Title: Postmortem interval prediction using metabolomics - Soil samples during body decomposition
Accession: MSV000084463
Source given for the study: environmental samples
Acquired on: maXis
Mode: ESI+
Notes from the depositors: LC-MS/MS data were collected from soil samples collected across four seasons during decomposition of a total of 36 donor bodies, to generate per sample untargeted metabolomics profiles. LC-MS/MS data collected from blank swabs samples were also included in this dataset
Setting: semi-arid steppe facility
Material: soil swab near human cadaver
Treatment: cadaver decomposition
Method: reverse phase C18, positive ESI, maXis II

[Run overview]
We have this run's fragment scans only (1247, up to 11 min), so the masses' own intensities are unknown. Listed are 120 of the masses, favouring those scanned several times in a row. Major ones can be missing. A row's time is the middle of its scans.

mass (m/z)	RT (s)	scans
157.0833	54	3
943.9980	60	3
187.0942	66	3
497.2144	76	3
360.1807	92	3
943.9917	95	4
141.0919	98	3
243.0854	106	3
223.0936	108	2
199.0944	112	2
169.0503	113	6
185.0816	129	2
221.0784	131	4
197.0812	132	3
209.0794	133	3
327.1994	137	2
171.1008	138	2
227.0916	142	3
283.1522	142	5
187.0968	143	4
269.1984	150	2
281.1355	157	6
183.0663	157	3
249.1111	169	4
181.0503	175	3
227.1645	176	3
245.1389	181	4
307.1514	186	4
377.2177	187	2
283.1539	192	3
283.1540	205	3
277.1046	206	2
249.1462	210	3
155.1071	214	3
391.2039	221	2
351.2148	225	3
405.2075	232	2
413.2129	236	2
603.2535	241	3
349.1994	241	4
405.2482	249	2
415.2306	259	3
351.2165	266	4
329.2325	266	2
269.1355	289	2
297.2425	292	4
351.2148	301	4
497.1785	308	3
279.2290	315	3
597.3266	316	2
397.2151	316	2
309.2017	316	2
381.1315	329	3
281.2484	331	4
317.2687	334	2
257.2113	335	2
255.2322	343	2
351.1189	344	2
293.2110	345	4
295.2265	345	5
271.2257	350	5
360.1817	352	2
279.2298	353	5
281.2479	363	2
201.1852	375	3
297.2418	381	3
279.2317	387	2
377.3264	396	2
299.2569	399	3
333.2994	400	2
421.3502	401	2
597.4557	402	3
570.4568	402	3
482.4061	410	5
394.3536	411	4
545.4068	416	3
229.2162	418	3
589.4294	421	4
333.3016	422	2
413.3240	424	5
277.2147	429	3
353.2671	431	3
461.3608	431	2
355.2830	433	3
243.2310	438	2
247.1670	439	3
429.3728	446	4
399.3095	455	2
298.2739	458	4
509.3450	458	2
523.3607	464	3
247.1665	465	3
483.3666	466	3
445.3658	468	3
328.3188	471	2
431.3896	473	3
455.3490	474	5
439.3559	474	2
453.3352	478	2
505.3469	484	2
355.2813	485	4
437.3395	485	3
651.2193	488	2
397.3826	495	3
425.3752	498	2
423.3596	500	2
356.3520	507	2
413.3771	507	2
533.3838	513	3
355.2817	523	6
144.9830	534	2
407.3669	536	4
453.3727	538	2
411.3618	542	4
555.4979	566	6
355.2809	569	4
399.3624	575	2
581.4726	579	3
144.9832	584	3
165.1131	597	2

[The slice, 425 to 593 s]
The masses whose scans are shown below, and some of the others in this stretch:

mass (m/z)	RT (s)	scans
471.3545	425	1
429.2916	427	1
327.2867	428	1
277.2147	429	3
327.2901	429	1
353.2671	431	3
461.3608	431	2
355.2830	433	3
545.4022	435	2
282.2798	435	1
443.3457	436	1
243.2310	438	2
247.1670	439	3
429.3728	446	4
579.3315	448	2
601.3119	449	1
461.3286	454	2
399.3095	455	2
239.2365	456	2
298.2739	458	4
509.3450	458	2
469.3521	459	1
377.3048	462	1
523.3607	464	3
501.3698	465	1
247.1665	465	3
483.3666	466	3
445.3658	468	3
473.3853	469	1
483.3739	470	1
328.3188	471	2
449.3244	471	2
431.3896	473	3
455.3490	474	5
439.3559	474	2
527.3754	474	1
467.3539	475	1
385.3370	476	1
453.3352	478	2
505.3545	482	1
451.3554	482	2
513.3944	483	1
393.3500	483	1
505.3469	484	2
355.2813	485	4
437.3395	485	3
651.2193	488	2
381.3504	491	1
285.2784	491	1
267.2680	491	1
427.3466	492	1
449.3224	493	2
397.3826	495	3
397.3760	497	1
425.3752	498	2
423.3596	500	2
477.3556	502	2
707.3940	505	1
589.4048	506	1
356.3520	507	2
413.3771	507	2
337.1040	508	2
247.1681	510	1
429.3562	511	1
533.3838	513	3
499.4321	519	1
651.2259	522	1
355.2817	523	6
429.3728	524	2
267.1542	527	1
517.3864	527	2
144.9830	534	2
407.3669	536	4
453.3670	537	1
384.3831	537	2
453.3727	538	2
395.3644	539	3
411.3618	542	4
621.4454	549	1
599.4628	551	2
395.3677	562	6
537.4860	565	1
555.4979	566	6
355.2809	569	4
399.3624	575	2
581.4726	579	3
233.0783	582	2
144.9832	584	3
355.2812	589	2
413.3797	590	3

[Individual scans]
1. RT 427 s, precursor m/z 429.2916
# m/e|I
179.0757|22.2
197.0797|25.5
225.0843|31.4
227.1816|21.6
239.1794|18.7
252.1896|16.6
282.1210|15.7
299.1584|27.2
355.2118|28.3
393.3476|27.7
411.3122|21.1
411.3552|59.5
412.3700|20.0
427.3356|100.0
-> No confident formula. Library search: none.

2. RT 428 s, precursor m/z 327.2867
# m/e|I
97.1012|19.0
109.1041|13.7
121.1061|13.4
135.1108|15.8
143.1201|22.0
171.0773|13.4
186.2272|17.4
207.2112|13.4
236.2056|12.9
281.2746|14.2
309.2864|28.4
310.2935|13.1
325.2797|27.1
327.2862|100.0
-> Small ions: 97.1012 C7H13+. No confident formula. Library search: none.

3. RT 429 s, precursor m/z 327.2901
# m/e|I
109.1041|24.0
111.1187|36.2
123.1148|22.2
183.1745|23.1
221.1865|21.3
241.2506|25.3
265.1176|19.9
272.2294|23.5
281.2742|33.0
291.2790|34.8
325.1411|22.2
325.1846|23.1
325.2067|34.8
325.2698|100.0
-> Small ions: 111.1187 C8H15+. No confident formula. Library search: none.

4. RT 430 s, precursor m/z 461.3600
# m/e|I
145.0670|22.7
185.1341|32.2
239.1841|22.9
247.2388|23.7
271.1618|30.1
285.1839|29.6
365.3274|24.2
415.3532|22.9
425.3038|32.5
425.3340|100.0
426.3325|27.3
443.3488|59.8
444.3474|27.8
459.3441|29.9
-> Losses from the precursor: H2O to 443.3488, CH2O2 to 415.3532. No confident formula. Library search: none.

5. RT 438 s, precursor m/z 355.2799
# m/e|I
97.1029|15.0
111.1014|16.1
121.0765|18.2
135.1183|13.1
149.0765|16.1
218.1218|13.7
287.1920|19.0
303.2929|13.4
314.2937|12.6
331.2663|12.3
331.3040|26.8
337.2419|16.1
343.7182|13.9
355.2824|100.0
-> Small ions: 135.1183 C10H15+, 97.1029 C7H13+. No confident formula. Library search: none.

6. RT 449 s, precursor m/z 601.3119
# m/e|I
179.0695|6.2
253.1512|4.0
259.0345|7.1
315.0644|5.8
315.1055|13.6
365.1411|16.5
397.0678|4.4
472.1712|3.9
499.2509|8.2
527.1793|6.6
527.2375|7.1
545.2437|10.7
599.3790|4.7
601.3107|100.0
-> Tentative composition C28H51NaO10P+. A better scan would help confirm this.

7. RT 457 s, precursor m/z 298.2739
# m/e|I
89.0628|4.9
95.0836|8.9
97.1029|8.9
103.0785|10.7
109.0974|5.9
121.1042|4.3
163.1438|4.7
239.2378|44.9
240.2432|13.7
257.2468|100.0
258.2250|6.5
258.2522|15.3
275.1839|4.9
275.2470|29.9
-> Composition C18H36NO2+; not identified further. (p = 0.92).
Peaks: 97.1029: C7H13+ | 239.2378: C16H31O+ loss of C2H5NO | 257.2468: C16H33O2+ loss of C2H3N

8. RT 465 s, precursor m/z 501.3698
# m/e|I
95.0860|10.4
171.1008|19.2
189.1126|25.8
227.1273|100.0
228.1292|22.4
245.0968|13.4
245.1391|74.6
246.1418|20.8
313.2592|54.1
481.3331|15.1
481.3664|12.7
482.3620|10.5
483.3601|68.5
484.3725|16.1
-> Losses from the precursor: H2O to 483.3601, HF to 481.3664. Formula candidates: C27H53N2O4S+ 0.37. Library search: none.

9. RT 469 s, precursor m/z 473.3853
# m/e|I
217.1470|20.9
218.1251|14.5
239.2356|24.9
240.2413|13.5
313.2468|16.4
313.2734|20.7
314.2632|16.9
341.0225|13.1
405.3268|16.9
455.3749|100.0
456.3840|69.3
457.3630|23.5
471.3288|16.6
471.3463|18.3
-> Composition C27H53O6+; not identified further. A better scan would help confirm this.

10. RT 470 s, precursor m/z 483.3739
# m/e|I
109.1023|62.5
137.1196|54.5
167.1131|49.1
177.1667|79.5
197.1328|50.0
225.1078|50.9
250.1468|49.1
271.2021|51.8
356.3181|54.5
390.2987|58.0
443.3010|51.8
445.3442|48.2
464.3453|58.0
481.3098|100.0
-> Small ions: 109.1023 C8H13+. No confident formula. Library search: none.

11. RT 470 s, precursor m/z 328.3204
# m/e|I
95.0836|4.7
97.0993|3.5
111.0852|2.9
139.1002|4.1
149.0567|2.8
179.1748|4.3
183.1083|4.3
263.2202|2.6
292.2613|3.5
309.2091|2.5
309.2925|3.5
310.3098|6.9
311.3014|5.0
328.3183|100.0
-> Tentative composition C20H42NO2+.

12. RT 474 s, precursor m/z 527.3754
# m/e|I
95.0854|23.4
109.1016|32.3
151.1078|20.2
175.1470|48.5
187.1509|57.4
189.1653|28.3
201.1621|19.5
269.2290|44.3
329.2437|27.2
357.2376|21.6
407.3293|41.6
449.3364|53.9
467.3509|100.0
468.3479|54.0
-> Composition C33H51O5+; not identified further. (p = 0.99).
Possible structures for C33H50O5 [M+H]+ (probability): COC(=O)C12CCC3(C)C(=CCC4C5(C)CCC(=O)C(C)(C)C5CCC43C)C1CC(C)(C)C(OC(C)=O)C2, p=0.06 | COC(=O)C12CCC(C)=C(C=CC34OC3(C)CCC3C(C)(C)C(OC(C)=O)CCC34C)C1CC(C)(C)CC2, p=0.05 | other, p=0.89
Peaks: 95.0854: C7H11+ | 109.1016: C8H13+ | 175.1470: C13H19+ | 189.1653: C14H21+ | 201.1621: C15H21+ | 269.2290: C20H29+ | 329.2437: C22H33O2+ loss of C11H18O3 | 407.3293: C29H43O+ loss of C4H8O4 | 449.3364: C31H45O2+ loss of C2H6O3 | 467.3509: C31H47O3+ loss of C2H4O2

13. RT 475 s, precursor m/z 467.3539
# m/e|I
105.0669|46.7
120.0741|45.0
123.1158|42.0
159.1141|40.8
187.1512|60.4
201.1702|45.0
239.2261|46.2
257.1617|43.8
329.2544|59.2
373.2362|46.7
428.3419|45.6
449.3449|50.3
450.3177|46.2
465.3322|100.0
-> Composition C31H47O3+; not identified further. May be an in-source fragment. Much of the strong signal is not assigned to this ion.

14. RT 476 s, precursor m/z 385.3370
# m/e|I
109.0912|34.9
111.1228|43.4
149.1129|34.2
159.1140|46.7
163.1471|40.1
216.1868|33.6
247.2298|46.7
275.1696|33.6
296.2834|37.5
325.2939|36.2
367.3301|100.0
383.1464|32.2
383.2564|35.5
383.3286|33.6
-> Losses from the precursor: H2O to 367.3301. Formula candidates: C22H45N2O3+ 0.17. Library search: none.

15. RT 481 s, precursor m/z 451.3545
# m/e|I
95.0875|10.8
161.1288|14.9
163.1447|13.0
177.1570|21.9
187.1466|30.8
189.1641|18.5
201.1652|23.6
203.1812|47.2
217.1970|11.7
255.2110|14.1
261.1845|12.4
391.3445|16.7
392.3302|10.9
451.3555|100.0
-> Composition C31H47O2+; not identified further. (p = 0.91).
Peaks: 187.1466: C14H19+ | 189.1641: C14H21+ | 201.1652: C15H21+ | 203.1812: C15H23+ | 217.1970: C16H25+ | 255.2110: C19H27+ loss of C12H20O2 | 261.1845: C17H25O2+ loss of C14H22 | 451.3555: C31H47O2+ precursor

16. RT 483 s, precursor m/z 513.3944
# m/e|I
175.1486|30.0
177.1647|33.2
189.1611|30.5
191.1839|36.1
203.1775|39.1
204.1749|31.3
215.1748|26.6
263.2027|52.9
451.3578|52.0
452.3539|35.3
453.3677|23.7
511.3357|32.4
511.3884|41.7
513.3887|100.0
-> Tentative composition C33H53O4+. A better scan would help confirm this. Much of the strong signal is not assigned to this ion.

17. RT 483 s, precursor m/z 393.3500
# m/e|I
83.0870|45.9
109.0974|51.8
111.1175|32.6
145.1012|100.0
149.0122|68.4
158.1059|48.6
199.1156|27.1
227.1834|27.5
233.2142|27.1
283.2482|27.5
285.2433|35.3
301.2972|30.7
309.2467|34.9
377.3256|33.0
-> Small ions: 111.1175 C8H15+, 83.0870 C6H11+. No confident formula. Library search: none.

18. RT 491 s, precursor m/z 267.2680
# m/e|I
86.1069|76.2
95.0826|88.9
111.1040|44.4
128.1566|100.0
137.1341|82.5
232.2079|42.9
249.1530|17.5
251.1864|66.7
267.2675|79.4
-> Tentative composition C18H35O+. A better scan would help confirm this.

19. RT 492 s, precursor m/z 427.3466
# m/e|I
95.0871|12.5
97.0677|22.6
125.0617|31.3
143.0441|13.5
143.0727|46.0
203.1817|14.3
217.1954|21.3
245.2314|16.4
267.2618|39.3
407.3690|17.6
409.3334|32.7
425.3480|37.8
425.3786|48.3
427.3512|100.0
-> Small ions: 95.0871 C7H11+. No confident formula. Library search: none.

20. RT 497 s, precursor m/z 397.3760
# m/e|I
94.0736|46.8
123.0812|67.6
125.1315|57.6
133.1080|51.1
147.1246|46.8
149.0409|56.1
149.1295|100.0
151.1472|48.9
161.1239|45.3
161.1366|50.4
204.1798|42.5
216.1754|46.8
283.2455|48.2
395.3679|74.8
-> Small ions: 147.1246 C5H15N4O+, 125.1315 C9H17+. No confident formula. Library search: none.

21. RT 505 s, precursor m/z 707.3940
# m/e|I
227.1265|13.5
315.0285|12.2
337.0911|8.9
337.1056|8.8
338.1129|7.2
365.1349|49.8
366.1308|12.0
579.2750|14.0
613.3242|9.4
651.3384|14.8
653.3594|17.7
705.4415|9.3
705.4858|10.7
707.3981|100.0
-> Losses from the precursor: 3 H2O to 653.3594, C4H8 to 651.3384. No confident formula. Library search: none.

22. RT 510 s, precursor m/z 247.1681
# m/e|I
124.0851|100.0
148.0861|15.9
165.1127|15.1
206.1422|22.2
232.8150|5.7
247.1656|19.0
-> Tentative composition C12H19N6+. A better scan would help confirm this. (p = 0.71).
Peaks: 124.0851: C6H10N3+ loss of C6H9N3 | 148.0861: C8H10N3+ loss of C4H9N3 | 165.1127: C8H13N4+ loss of C4H6N2 | 206.1422: C10H16N5+ loss of C2H3N | 247.1656: C12H19N6+ precursor

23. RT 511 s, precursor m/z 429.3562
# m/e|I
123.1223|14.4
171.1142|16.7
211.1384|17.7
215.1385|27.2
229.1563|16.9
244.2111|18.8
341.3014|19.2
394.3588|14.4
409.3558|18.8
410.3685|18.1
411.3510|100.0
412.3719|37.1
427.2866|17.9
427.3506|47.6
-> No confident formula. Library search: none.

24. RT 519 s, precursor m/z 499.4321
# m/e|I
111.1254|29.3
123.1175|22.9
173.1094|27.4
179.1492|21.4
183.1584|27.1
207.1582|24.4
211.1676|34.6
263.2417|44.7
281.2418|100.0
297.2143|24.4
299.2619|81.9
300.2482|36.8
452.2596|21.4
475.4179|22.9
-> Small ions: 123.1175 C9H15+. No confident formula. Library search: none.

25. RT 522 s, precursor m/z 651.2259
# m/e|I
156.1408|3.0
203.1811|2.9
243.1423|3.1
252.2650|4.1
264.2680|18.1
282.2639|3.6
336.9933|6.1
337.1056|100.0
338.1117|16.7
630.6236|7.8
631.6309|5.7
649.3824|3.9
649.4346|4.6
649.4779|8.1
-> Tentative composition C36H36NaO10+. A better scan would help confirm this. (p = 0.84)

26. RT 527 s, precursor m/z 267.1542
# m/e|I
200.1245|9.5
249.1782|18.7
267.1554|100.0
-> Tentative composition C13H24NaO4+. A better scan would help confirm this.

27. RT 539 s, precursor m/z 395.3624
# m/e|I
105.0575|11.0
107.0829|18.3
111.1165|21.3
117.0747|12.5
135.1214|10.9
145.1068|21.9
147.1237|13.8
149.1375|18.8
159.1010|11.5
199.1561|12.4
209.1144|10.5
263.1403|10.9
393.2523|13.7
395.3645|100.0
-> Small ions: 147.1237 C5H15N4O+, 111.1165 C8H15+. No confident formula. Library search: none.

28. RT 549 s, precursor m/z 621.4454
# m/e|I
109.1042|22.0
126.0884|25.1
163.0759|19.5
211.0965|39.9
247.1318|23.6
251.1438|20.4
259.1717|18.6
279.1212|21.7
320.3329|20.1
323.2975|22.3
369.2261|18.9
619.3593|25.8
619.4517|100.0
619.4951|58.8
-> Tentative composition C38H62NaO5+. This ion alone may not settle the call.

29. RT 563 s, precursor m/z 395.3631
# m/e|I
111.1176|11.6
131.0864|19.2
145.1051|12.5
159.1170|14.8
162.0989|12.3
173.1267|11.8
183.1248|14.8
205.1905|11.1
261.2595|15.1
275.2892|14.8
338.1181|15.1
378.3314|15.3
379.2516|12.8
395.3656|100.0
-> Tentative composition C29H47+. A better scan would help confirm this.

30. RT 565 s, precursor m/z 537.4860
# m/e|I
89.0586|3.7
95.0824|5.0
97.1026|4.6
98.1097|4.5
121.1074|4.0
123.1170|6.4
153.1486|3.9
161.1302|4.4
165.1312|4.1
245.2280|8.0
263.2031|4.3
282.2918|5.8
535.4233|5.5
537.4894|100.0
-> Tentative composition C34H65O4+. This ion alone may not settle the call.

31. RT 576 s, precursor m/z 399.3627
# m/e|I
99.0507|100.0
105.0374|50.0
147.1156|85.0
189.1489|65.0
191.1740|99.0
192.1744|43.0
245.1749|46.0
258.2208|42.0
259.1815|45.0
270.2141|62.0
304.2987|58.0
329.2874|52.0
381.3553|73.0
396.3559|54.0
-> Losses from the precursor: H2O to 381.3553. No confident formula. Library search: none.

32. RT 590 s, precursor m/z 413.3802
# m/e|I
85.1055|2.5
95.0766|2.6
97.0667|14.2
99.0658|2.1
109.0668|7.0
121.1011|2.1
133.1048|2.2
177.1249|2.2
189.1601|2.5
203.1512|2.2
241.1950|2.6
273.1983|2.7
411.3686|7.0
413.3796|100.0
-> Tentative composition C29H49O+. A better scan would help confirm this.

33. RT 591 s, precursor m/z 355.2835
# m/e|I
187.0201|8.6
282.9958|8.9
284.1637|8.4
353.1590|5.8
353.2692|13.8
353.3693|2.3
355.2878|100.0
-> Tentative composition C21H39O4+.

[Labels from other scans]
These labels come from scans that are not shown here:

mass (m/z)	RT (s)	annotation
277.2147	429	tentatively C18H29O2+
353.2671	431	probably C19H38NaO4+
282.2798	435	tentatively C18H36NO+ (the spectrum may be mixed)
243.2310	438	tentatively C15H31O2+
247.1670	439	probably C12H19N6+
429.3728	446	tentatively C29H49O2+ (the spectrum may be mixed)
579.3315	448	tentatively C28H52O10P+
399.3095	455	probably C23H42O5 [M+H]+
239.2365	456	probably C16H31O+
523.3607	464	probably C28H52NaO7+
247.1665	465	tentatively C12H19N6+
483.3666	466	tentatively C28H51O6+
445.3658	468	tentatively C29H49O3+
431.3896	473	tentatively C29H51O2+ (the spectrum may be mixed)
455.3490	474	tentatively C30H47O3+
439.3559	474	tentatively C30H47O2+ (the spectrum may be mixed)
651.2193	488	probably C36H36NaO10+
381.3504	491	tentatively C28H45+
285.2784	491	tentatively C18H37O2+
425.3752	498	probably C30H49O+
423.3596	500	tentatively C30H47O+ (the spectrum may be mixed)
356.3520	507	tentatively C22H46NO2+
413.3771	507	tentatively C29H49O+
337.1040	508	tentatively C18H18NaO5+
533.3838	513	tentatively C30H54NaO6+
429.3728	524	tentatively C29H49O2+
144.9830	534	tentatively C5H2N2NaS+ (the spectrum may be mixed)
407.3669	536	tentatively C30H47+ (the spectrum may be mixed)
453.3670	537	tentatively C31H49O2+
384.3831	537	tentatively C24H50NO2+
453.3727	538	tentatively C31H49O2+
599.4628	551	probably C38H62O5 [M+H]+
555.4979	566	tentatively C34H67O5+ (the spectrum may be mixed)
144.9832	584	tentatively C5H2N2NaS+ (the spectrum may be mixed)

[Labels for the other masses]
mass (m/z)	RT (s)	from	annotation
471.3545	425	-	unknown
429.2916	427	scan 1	unknown
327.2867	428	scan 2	unknown
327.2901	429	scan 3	unknown
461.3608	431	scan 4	unknown
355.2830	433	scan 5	unknown
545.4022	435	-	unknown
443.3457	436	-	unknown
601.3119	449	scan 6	tentatively C28H51NaO10P+
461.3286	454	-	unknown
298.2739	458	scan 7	C18H36NO2+
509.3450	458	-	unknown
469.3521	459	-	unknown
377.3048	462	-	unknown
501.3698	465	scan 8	unknown
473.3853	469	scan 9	probably C27H53O6+
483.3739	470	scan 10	unknown
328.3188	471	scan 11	tentatively C20H42NO2+
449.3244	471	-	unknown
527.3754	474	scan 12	C33H51O5+
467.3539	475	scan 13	probably C31H47O3+ (the spectrum may be mixed)
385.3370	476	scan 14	unknown
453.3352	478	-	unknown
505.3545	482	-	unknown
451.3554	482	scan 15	C31H47O2+
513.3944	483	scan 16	tentatively C33H53O4+ (the spectrum may be mixed)
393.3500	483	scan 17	unknown
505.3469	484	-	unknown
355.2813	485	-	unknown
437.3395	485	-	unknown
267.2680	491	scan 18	tentatively C18H35O+
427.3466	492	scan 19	unknown
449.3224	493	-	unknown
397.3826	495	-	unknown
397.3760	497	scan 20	unknown
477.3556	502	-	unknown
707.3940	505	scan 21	unknown
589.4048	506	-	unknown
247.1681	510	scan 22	tentatively C12H19N6+
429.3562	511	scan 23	unknown
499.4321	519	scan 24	unknown
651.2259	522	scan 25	tentatively C36H36NaO10+
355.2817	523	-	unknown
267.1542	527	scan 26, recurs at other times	tentatively C13H24NaO4+ (perhaps background, or a peak's tail)
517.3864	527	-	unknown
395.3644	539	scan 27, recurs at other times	unknown (perhaps background, or a peak's tail)
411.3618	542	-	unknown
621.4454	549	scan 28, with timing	probably [M+Na]+ of the molecule that gives 599.4628 (C38H62O5)
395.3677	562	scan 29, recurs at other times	tentatively C29H47+ (perhaps background, or a peak's tail)
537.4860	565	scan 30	tentatively C34H65O4+
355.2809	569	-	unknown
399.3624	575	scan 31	unknown
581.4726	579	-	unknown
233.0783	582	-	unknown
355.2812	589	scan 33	tentatively C21H39O4+
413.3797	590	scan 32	tentatively C29H49O+

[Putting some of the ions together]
- At 551 s, 2 masses probably come from one molecule, C38H62O5: 599.4628 [M+H]+ and 621.4454 [M+Na]+.